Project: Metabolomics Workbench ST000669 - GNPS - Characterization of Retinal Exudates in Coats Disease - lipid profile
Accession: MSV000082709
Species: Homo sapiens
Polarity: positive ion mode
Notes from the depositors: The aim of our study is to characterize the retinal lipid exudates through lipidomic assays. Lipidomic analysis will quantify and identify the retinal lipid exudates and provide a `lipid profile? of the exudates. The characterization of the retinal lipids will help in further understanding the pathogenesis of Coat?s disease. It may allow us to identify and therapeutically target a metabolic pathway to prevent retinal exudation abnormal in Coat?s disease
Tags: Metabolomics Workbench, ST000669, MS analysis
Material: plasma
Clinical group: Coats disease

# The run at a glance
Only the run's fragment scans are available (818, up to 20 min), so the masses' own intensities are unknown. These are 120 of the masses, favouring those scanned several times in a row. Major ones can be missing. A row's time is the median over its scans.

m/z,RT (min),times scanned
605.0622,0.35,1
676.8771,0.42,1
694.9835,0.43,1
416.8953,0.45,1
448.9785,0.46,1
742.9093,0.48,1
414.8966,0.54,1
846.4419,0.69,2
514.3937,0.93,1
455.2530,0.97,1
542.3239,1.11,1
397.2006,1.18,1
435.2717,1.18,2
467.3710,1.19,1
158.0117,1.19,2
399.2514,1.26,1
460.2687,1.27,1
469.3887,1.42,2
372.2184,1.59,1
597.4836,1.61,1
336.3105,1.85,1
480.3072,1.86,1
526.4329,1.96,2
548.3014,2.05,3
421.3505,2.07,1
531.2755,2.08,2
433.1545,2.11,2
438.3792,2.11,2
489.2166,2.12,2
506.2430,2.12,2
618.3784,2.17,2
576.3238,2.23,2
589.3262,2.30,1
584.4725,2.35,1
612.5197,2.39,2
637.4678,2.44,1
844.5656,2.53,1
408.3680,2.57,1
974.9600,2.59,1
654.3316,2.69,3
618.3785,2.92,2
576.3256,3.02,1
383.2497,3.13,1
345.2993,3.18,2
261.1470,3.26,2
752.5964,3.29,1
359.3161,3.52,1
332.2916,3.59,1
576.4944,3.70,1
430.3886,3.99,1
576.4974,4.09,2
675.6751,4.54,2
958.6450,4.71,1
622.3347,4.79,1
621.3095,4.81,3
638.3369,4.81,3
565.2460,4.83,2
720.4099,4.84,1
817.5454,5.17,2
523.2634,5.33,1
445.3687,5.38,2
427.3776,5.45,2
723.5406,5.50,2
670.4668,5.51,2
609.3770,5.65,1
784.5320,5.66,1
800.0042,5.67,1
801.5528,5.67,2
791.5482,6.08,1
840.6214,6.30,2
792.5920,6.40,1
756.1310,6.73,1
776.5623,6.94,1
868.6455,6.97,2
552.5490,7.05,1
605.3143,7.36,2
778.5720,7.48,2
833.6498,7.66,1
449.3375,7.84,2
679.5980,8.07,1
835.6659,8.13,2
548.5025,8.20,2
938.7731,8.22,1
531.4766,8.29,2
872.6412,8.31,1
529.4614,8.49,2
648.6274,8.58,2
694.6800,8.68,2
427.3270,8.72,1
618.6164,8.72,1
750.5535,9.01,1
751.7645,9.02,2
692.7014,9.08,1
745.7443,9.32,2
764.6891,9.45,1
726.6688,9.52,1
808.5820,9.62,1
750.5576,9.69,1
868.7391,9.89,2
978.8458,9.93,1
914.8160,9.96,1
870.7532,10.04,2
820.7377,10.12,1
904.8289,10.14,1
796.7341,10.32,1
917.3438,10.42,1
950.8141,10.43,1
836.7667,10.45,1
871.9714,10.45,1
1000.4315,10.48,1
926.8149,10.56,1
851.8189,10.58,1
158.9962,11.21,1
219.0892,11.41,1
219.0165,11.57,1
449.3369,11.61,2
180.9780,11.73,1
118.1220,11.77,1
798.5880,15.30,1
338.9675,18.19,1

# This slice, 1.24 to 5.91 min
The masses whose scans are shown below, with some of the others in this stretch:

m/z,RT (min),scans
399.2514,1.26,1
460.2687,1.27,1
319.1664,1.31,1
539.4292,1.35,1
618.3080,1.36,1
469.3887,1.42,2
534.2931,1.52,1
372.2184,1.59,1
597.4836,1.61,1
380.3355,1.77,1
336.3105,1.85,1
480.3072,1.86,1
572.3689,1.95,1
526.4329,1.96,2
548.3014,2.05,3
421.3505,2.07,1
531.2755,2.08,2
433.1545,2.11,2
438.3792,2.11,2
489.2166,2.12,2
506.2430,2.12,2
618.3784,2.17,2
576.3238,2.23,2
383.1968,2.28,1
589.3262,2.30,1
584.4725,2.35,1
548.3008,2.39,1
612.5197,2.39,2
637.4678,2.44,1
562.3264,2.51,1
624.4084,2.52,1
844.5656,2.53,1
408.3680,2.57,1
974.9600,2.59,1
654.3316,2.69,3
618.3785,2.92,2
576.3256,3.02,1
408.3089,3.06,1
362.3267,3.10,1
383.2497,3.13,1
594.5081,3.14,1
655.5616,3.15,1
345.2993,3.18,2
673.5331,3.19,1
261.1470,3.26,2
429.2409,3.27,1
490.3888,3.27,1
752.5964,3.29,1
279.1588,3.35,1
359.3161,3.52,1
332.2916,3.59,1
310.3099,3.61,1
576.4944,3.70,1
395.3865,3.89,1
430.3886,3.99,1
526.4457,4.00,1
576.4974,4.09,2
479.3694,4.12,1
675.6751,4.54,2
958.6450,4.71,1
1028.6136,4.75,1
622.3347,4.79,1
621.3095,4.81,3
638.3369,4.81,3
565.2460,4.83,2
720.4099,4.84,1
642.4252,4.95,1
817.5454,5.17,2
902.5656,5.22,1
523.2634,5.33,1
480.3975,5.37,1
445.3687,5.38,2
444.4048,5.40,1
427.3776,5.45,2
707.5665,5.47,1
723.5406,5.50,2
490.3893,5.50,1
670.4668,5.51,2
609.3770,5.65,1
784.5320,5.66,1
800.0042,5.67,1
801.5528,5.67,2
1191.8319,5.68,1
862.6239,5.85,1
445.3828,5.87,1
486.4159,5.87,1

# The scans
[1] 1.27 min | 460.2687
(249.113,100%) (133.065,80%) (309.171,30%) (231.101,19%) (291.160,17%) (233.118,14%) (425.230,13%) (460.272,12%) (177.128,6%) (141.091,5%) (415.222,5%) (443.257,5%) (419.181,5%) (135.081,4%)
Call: Likely formula C26H34O6 ([M+NH4]+, ion C26H38NO6+). Confidence 0.82.
Peaks:
133.065: C9H9O+
135.081: C9H11O+
141.091: C8H13O2+
177.128: C12H17O+
231.101: C14H15O3+
233.118: C14H17O3+
249.113: C14H17O4+
291.160: C17H23O4+ loss of C9H15NO2
309.171: C17H25O5+ loss of C9H13NO
425.230: C26H33O5+ loss of H2O + NH3
460.272: C26H38NO6+ precursor

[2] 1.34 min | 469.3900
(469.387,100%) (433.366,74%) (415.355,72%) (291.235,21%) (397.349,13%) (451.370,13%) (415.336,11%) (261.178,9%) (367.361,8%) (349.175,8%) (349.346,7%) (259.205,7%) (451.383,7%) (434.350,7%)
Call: Tentative formulas, best first: C28H53O5+, score 0.85. The first would be C28H52O5 as [M+H]+. Under C28H53O5+: fragment formulas: 433.366 C28H49O3+, 415.355 C28H47O2+, 397.349 C28H45O+, 349.346 C24H45O+.

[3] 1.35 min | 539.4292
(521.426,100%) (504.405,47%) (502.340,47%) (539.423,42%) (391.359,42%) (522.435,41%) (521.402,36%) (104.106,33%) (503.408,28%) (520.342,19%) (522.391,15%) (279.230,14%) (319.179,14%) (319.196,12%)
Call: Best ion formula, uncertain: C32H59O6+. A better scan would help confirm this.

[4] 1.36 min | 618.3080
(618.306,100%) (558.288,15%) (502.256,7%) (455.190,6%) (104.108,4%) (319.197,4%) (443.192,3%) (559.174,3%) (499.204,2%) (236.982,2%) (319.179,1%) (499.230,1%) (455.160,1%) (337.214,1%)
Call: Neutral losses: C2H4O2 to 558.288. Small ions: 104.108 C5H14NO+.

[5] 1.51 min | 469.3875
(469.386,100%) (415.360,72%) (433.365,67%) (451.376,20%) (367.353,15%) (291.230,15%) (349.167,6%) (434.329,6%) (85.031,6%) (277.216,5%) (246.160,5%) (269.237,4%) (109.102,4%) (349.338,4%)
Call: Neutral losses: H2O to 451.376, 2 H2O to 433.365. Small ions: 109.102 C8H13+.

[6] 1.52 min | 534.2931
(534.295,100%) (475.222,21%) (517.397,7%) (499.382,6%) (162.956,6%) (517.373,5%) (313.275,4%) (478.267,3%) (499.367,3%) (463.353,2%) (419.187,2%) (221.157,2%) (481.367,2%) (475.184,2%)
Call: Neutral losses: C3H9N to 475.222.

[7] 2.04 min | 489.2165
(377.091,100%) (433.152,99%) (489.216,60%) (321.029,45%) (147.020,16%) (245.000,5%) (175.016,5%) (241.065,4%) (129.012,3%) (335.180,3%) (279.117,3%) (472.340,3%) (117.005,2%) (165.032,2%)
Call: Best ion formula, uncertain: C23H39O7P2+. This ion alone may not settle the call. Confidence 0.80.
Peaks:
147.020: C5H8O3P+
175.016: C6H8O4P+
321.029: C11H15O7P2+ loss of C12H24
377.091: C15H23O7P2+ loss of C8H16
433.152: C19H31O7P2+ loss of C4H8
489.216: C23H39O7P2+ precursor

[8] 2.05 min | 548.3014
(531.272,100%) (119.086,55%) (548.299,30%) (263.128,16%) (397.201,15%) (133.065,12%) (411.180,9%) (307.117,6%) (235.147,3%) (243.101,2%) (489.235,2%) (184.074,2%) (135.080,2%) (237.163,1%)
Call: Likely formula C33H38O6 ([M+NH4]+, ion C33H42NO6+). Confidence 0.90.
Peaks:
119.086: C9H11+
133.065: C9H9O+
263.128: C15H19O4+
307.117: C16H19O6+
397.201: C24H29O5+ loss of C9H13NO
411.180: C24H27O6+ loss of C9H15N
531.272: C33H39O6+ loss of NH3
548.299: C33H42NO6+ precursor

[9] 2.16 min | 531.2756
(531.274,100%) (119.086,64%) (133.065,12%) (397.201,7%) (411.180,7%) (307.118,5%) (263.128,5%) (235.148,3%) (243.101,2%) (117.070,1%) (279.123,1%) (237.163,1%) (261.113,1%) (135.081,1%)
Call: Comes out with scan 8, and together they fit one molecule, C33H38O6, as [M+NH4]+ there and [M+H]+ here. That would make the ion C33H39O6+.
Peaks:
119.086: C9H11+
133.065: C9H9O+
235.148: C18H19+
263.128: C15H19O4+
307.118: C16H19O6+
397.201: C24H29O5+ loss of C9H10O
411.180: C24H27O6+ loss of C9H12
531.274: C33H39O6+ precursor

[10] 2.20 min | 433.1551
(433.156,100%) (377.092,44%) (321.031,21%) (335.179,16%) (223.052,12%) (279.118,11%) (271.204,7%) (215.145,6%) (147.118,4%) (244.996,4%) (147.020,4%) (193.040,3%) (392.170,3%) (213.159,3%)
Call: Neutral losses: C4H8 to 377.092, H3PO4 to 335.179. Small ions: 147.118 C11H15+.

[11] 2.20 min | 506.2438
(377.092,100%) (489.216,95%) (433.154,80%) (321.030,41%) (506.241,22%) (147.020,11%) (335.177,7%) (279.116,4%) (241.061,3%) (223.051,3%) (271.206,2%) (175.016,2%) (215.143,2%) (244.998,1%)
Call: Likely formula C23H38O7P2 ([M+NH4]+, ion C23H42NO7P2+). Confidence 0.81.
Candidates for C23H38O7P2 [M+NH4]+, with the chance of each:
CC(C)(C)c1cc(C(C)(C)C)c(OP2OCC3(CO2)COP(=O)(O)OC3)c(C(C)(C)C)c1 (in silico) (0.18)
something else (0.82)
Peaks:
147.020: C5H8O3P+
321.030: C11H15O7P2+ loss of C12H27N
377.092: C15H23O7P2+ loss of C8H19N
433.154: C19H31O7P2+ loss of C4H11N
489.216: C23H39O7P2+ loss of NH3
506.241: C23H42NO7P2+ precursor

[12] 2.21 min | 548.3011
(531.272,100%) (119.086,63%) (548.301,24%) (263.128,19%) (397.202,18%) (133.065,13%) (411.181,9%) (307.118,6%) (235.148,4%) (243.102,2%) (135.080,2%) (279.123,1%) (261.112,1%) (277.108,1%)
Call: Likely formula C33H38O6 ([M+NH4]+, ion C33H42NO6+). Confidence 0.90.
Peaks:
119.086: C9H11+
133.065: C9H9O+
263.128: C15H19O4+
307.118: C16H19O6+
397.202: C24H29O5+ loss of C9H13NO
411.181: C24H27O6+ loss of C9H15N
531.272: C33H39O6+ loss of NH3
548.301: C33H42NO6+ precursor

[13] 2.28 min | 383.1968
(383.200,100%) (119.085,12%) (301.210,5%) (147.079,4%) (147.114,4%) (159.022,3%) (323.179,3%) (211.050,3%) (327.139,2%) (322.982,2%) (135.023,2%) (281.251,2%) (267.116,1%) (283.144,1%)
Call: Small ions: 119.085 C9H11+.

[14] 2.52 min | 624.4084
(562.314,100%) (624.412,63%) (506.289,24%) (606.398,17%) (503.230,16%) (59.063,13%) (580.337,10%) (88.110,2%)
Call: Neutral losses: H2O to 606.398. Tentative formulas, best first: C34H58NO9+, score 0.37.

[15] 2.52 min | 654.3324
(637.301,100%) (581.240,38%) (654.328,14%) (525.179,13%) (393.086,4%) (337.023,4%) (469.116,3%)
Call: Tentatively CC(C)(C)c1ccc(OP2(=O)OCC3(CO2)COP(=O)(Oc2ccc(C(C)(C)C)cc2C(C)(C)C)OC3)c(C(C)(C)C)c1 (C33H50O8P2, [M+NH4]+). A better scan would help confirm this. Confidence 0.57.
Candidates for C33H50O8P2 [M+NH4]+, with the chance of each:
CC(C)(C)c1ccc(OP2(=O)OCC3(CO2)COP(=O)(Oc2ccc(C(C)(C)C)cc2C(C)(C)C)OC3)c(C(C)(C)C)c1 (0.57)
something else (0.43)
Peaks:
393.086: C15H23O8P2+
525.179: C25H35O8P2+ loss of C8H19N
581.240: C29H43O8P2+ loss of C4H11N
637.301: C33H51O8P2+ loss of NH3
654.328: C33H54NO8P2+ precursor

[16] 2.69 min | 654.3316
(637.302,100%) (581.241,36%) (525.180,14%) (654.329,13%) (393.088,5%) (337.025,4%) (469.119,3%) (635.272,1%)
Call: Tentatively CC(C)(C)c1ccc(OP2(=O)OCC3(CO2)COP(=O)(Oc2ccc(C(C)(C)C)cc2C(C)(C)C)OC3)c(C(C)(C)C)c1 (C33H50O8P2, [M+NH4]+). Confidence 0.63.
Candidates for C33H50O8P2 [M+NH4]+, with the chance of each:
CC(C)(C)c1ccc(OP2(=O)OCC3(CO2)COP(=O)(Oc2ccc(C(C)(C)C)cc2C(C)(C)C)OC3)c(C(C)(C)C)c1 (0.63)
something else (0.37)
Peaks:
393.088: C15H23O8P2+
525.180: C25H35O8P2+ loss of C8H19N
581.241: C29H43O8P2+ loss of C4H11N
637.302: C33H51O8P2+ loss of NH3
654.329: C33H54NO8P2+ precursor

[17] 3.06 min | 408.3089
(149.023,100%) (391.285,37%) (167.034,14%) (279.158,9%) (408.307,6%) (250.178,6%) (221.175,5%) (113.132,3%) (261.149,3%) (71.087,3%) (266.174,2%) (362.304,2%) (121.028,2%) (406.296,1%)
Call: Likely formula C24H38O4 ([M+NH4]+, ion C24H42NO4+). Confidence 0.87. Class: Benzene and substituted derivatives.
Peaks:
149.023: C8H5O3+
167.034: C8H7O4+
221.175: C11H25O4+ loss of C13H17N
279.158: C16H23O4+ loss of C8H19N
391.285: C24H39O4+ loss of NH3
408.307: C24H42NO4+ precursor

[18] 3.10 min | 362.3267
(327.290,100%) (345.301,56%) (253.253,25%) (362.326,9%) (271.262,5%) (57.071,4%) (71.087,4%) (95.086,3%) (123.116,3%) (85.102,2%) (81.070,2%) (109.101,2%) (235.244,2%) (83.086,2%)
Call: Likely the lipid MG 17:0 (C20H40O4, [M+NH4]+). Confidence 0.83.
Peaks:
253.253: C17H33O+
271.262: C17H35O2+ loss of C3H9NO2
327.290: C20H39O3+ loss of H2O + NH3
345.301: C20H41O4+ loss of NH3
362.326: C20H44NO4+ precursor

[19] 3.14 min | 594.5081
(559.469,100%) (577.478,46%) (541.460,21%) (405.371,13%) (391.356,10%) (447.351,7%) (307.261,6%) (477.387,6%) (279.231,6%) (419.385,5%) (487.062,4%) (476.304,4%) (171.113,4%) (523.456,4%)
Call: Likely formula C36H64O5 ([M+NH4]+, ion C36H68NO5+). Confidence 0.85.
Peaks:
279.231: C18H31O2+
307.261: C20H35O2+
391.356: C26H47O2+
405.371: C27H49O2+ loss of C9H19NO3
541.460: C36H61O3+ loss of 2 H2O + NH3
559.469: C36H63O4+ loss of H2O + NH3

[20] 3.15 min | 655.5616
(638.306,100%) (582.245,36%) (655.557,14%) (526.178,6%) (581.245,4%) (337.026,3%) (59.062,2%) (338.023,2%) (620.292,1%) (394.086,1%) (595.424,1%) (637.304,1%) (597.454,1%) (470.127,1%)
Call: Best ion formula, uncertain: C38H75N2O6+. This ion alone may not settle the call. Much of the strong signal is not assigned to this ion.

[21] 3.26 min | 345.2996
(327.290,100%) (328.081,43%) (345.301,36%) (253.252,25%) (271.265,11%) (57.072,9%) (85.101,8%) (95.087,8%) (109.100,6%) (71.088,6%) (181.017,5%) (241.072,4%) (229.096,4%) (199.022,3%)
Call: Elutes with scan 18, and the two masses fit one molecule, C20H40O4, as [M+NH4]+ there and [M+H]+ here. The ion is then C20H41O4+.
Peaks:
85.101: C6H13+
95.087: C7H11+
253.252: C17H33O+ loss of C3H8O3
271.265: C17H35O2+ loss of C3H6O2
327.290: C20H39O3+ loss of H2O
345.301: C20H41O4+ precursor

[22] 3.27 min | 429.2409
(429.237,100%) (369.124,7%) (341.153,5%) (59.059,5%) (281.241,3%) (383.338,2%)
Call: Ion formula C24H38KO4+; adduct and structure open. This ion alone may not settle the call.

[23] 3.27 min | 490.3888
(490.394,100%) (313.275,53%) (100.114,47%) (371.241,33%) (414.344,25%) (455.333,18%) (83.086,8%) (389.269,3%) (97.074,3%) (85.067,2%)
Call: Best ion formula, uncertain: C30H52NO4+. This spectrum alone may not be enough to confirm it.

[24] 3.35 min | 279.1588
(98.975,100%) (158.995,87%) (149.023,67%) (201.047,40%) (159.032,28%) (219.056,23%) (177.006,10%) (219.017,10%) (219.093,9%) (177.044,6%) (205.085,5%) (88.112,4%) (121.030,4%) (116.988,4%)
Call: Reads as calcium adduct ion (CaC10H27N2O4+). Confidence 0.73.

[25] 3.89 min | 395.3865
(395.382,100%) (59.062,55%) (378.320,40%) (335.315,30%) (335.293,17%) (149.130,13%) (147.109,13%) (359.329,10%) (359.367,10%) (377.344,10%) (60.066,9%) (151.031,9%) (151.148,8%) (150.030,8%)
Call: Neutral losses: 2 H2O to 359.367. Small ions: 151.148 C11H19+.

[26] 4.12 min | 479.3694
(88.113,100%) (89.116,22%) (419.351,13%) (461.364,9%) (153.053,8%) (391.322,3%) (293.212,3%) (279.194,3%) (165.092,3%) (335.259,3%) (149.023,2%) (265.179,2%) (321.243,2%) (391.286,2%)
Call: Neutral losses: C2H4O2 to 419.351. Small ions: 88.113 C5H14N+.

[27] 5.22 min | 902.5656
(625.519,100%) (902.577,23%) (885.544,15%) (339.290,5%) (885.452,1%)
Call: Likely formula C47H81O13P ([M+NH4]+, ion C47H85NO13P+). Confidence 0.82. Class: Glycerophospholipids.
Peaks:
339.290: C21H39O3+
885.544: C47H82O13P+ loss of NH3
902.577: C47H85NO13P+ precursor

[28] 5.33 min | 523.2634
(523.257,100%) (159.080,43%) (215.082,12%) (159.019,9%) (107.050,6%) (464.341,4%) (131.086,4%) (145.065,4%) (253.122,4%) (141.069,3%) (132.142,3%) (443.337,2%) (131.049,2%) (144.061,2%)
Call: Small ions: 131.086 C10H11+, 107.050 C7H7O+.

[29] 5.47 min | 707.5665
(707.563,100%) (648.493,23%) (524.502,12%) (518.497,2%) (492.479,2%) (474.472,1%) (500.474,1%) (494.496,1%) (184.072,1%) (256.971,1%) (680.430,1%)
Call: Neutral losses: C3H9N to 648.493. Tentative formulas, best first: C38H80N2O7P+, score 0.12.

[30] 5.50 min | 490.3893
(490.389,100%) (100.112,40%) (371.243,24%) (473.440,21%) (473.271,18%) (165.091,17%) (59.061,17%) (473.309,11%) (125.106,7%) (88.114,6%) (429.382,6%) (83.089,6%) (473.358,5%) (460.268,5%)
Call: Small ions: 100.112 C6H14N+, 59.061 C2H7N2+.

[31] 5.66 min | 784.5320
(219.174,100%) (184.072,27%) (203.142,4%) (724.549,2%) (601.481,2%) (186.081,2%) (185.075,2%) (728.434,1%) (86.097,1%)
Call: Tentatively Irganox 3114, CC(C)(C)c1cc(Cn2c(=O)n(Cc3cc(C(C)(C)C)c(O)c(C(C)(C)C)c3)c(=O)n(Cc3cc(C(C)(C)C)c(O)c(C(C)(C)C)c3)c2=O)cc(C(C)(C)C)c1O (C48H69N3O6, [M+H]+). A better scan would help confirm this. Confidence 0.52.
Candidates for C48H69N3O6 [M+H]+, with the chance of each:
Irganox 3114, CC(C)(C)c1cc(Cn2c(=O)n(Cc3cc(C(C)(C)C)c(O)c(C(C)(C)C)c3)c(=O)n(Cc3cc(C(C)(C)C)c(O)c(C(C)(C)C)c3)c2=O)cc(C(C)(C)C)c1O (0.52)
something else (0.48)
Peaks:
203.142: C14H19O+
219.174: C15H23O+

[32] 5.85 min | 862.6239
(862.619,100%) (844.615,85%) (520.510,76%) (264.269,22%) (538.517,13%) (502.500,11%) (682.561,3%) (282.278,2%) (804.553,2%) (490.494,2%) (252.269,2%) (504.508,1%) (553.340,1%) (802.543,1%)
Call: A weak lead: Hex2Cer 34:1;O2, C46H87NO13, [M+H]+. Confidence 0.67.
Peaks:
264.269: C18H34N+
502.500: C34H64NO+
520.510: C34H66NO2+
538.517: C34H68NO3+
844.615: C46H86NO12+ loss of H2O
862.619: C46H88NO13+ precursor

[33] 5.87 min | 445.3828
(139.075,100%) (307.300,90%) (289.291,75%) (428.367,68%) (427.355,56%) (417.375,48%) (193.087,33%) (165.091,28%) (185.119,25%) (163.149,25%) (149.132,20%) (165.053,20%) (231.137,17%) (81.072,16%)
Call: Small ions: 163.149 C12H19+, 149.132 C11H17+.

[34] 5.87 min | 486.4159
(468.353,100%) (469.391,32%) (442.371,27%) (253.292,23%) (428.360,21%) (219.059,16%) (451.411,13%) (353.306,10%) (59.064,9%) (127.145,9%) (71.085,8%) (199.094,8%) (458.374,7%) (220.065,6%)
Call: Neutral losses: NH3 to 469.391. Small ions: 71.085 C5H11+.

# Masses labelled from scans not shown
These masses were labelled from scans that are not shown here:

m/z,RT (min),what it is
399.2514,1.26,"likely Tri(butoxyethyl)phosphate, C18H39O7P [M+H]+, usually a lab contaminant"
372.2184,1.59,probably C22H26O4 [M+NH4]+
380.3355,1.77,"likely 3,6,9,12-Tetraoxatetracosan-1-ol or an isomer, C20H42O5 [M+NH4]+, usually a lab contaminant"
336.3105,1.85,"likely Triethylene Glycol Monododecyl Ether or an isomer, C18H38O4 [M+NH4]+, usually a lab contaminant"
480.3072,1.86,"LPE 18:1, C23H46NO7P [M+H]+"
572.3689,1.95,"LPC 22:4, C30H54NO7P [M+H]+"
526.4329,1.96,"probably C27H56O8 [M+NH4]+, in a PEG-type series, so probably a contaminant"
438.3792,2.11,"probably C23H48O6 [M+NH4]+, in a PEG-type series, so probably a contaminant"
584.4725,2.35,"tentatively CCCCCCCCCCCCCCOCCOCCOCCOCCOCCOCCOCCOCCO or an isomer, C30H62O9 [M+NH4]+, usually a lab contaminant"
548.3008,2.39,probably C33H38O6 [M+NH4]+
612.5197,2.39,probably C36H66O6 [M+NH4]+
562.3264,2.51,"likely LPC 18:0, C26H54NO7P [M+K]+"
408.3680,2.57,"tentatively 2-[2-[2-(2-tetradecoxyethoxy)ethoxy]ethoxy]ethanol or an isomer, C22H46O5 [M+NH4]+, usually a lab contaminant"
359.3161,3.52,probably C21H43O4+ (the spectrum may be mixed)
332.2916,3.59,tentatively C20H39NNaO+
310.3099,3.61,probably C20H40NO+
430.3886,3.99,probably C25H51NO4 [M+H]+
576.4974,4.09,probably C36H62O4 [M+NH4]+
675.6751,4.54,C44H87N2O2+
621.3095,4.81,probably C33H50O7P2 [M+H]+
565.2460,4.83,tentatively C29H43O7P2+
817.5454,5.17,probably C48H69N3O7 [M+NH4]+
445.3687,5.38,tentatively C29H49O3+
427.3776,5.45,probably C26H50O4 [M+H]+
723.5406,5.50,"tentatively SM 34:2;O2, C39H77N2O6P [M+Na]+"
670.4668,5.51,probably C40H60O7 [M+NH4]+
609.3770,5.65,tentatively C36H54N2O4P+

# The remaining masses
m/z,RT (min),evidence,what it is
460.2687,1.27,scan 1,probably C26H34O6 [M+NH4]+
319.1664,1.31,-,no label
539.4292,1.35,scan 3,tentatively C32H59O6+
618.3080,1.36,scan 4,no label
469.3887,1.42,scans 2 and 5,no label
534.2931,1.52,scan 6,no label
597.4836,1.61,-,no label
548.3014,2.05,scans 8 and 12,probably C33H38O6 [M+NH4]+
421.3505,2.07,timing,"probably [M+H]+ of the molecule that gives 438.3792 (C23H48O6), in a PEG-type series, so probably a contaminant"
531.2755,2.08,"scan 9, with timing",probably [M+H]+ of the molecule that gives 548.3014 (C33H38O6)
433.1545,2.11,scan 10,no label
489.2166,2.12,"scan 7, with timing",probably [M+H]+ of the molecule that gives 506.2430 (C23H38O7P2)
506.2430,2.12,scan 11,probably C23H38O7P2 [M+NH4]+
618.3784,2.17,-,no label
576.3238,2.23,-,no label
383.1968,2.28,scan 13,no label
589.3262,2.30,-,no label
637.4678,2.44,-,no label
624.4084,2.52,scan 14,no label
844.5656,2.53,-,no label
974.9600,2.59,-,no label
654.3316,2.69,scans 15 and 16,"tentatively CC(C)(C)c1ccc(OP2(=O)OCC3(CO2)COP(=O)(Oc2ccc(C(C)(C)C)cc2C(C)(C)C)OC3)c(C(C)(C)C)c1, C33H50O8P2 [M+NH4]+, usually a lab contaminant"
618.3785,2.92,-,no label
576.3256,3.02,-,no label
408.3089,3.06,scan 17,probably C24H38O4 [M+NH4]+
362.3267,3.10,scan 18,"likely MG 17:0, C20H40O4 [M+NH4]+"
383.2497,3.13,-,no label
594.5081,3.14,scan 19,probably C36H64O5 [M+NH4]+
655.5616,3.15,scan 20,tentatively C38H75N2O6+ (the spectrum may be mixed)
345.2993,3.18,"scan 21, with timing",probably [M+H]+ of the molecule that gives 362.3267 (likely MG 17:0)
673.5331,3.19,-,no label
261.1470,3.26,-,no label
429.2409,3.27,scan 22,probably C24H38KO4+
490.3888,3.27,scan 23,tentatively C30H52NO4+
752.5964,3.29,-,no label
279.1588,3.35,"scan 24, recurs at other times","probably a calcium adduct ion (perhaps background, or a peak's tail)"
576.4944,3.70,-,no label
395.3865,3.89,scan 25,no label
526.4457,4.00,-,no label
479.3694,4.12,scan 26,no label
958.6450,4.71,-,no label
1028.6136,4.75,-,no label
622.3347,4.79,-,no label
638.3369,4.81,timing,probably [M+NH4]+ of the molecule that gives 621.3095 (C33H50O7P2)
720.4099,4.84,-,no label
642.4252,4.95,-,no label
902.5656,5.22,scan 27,probably C47H81O13P [M+NH4]+
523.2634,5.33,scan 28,no label
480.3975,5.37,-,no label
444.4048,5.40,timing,probably [M+NH4]+ of the molecule that gives 427.3776 (C26H50O4)
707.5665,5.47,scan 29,no label
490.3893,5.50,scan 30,no label
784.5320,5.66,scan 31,"tentatively Irganox 3114, C48H69N3O6 [M+H]+, usually a lab contaminant"
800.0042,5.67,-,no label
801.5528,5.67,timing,"probably [M+NH4]+ of the molecule that gives 784.5320 (tentatively Irganox 3114), usually a lab contaminant"
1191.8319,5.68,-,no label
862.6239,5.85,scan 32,"tentatively Hex2Cer 34:1;O2, C46H87NO13 [M+H]+"
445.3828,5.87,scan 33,no label
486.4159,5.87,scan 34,no label

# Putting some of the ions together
- At 2.05 min, 2 masses probably come from one molecule, C33H38O6: 548.3014 [M+NH4]+ and 531.2755 [M+H]+.
- At 2.11 min, 2 masses probably come from one molecule, C23H48O6, in a PEG-type series, so probably a contaminant: 438.3792 [M+NH4]+ and 421.3505 [M+H]+.
- At 2.12 min, 2 masses probably come from one molecule, C23H38O7P2: 506.2430 [M+NH4]+ and 489.2166 [M+H]+.
- At 3.10 min, 2 masses probably come from one molecule, likely MG 17:0 (C20H40O4): 362.3267 [M+NH4]+ and 345.2993 [M+H]+.
- At 4.81 min, 2 masses probably come from one molecule, C33H50O7P2: 621.3095 [M+H]+ and 638.3369 [M+NH4]+.
- At 5.45 min, 2 masses probably come from one molecule, C26H50O4: 427.3776 [M+H]+ and 444.4048 [M+NH4]+.
- At 5.66 min, 2 masses probably come from one molecule, tentatively Irganox 3114 (C48H69N3O6), usually a lab contaminant: 784.5320 [M+H]+ and 801.5528 [M+NH4]+.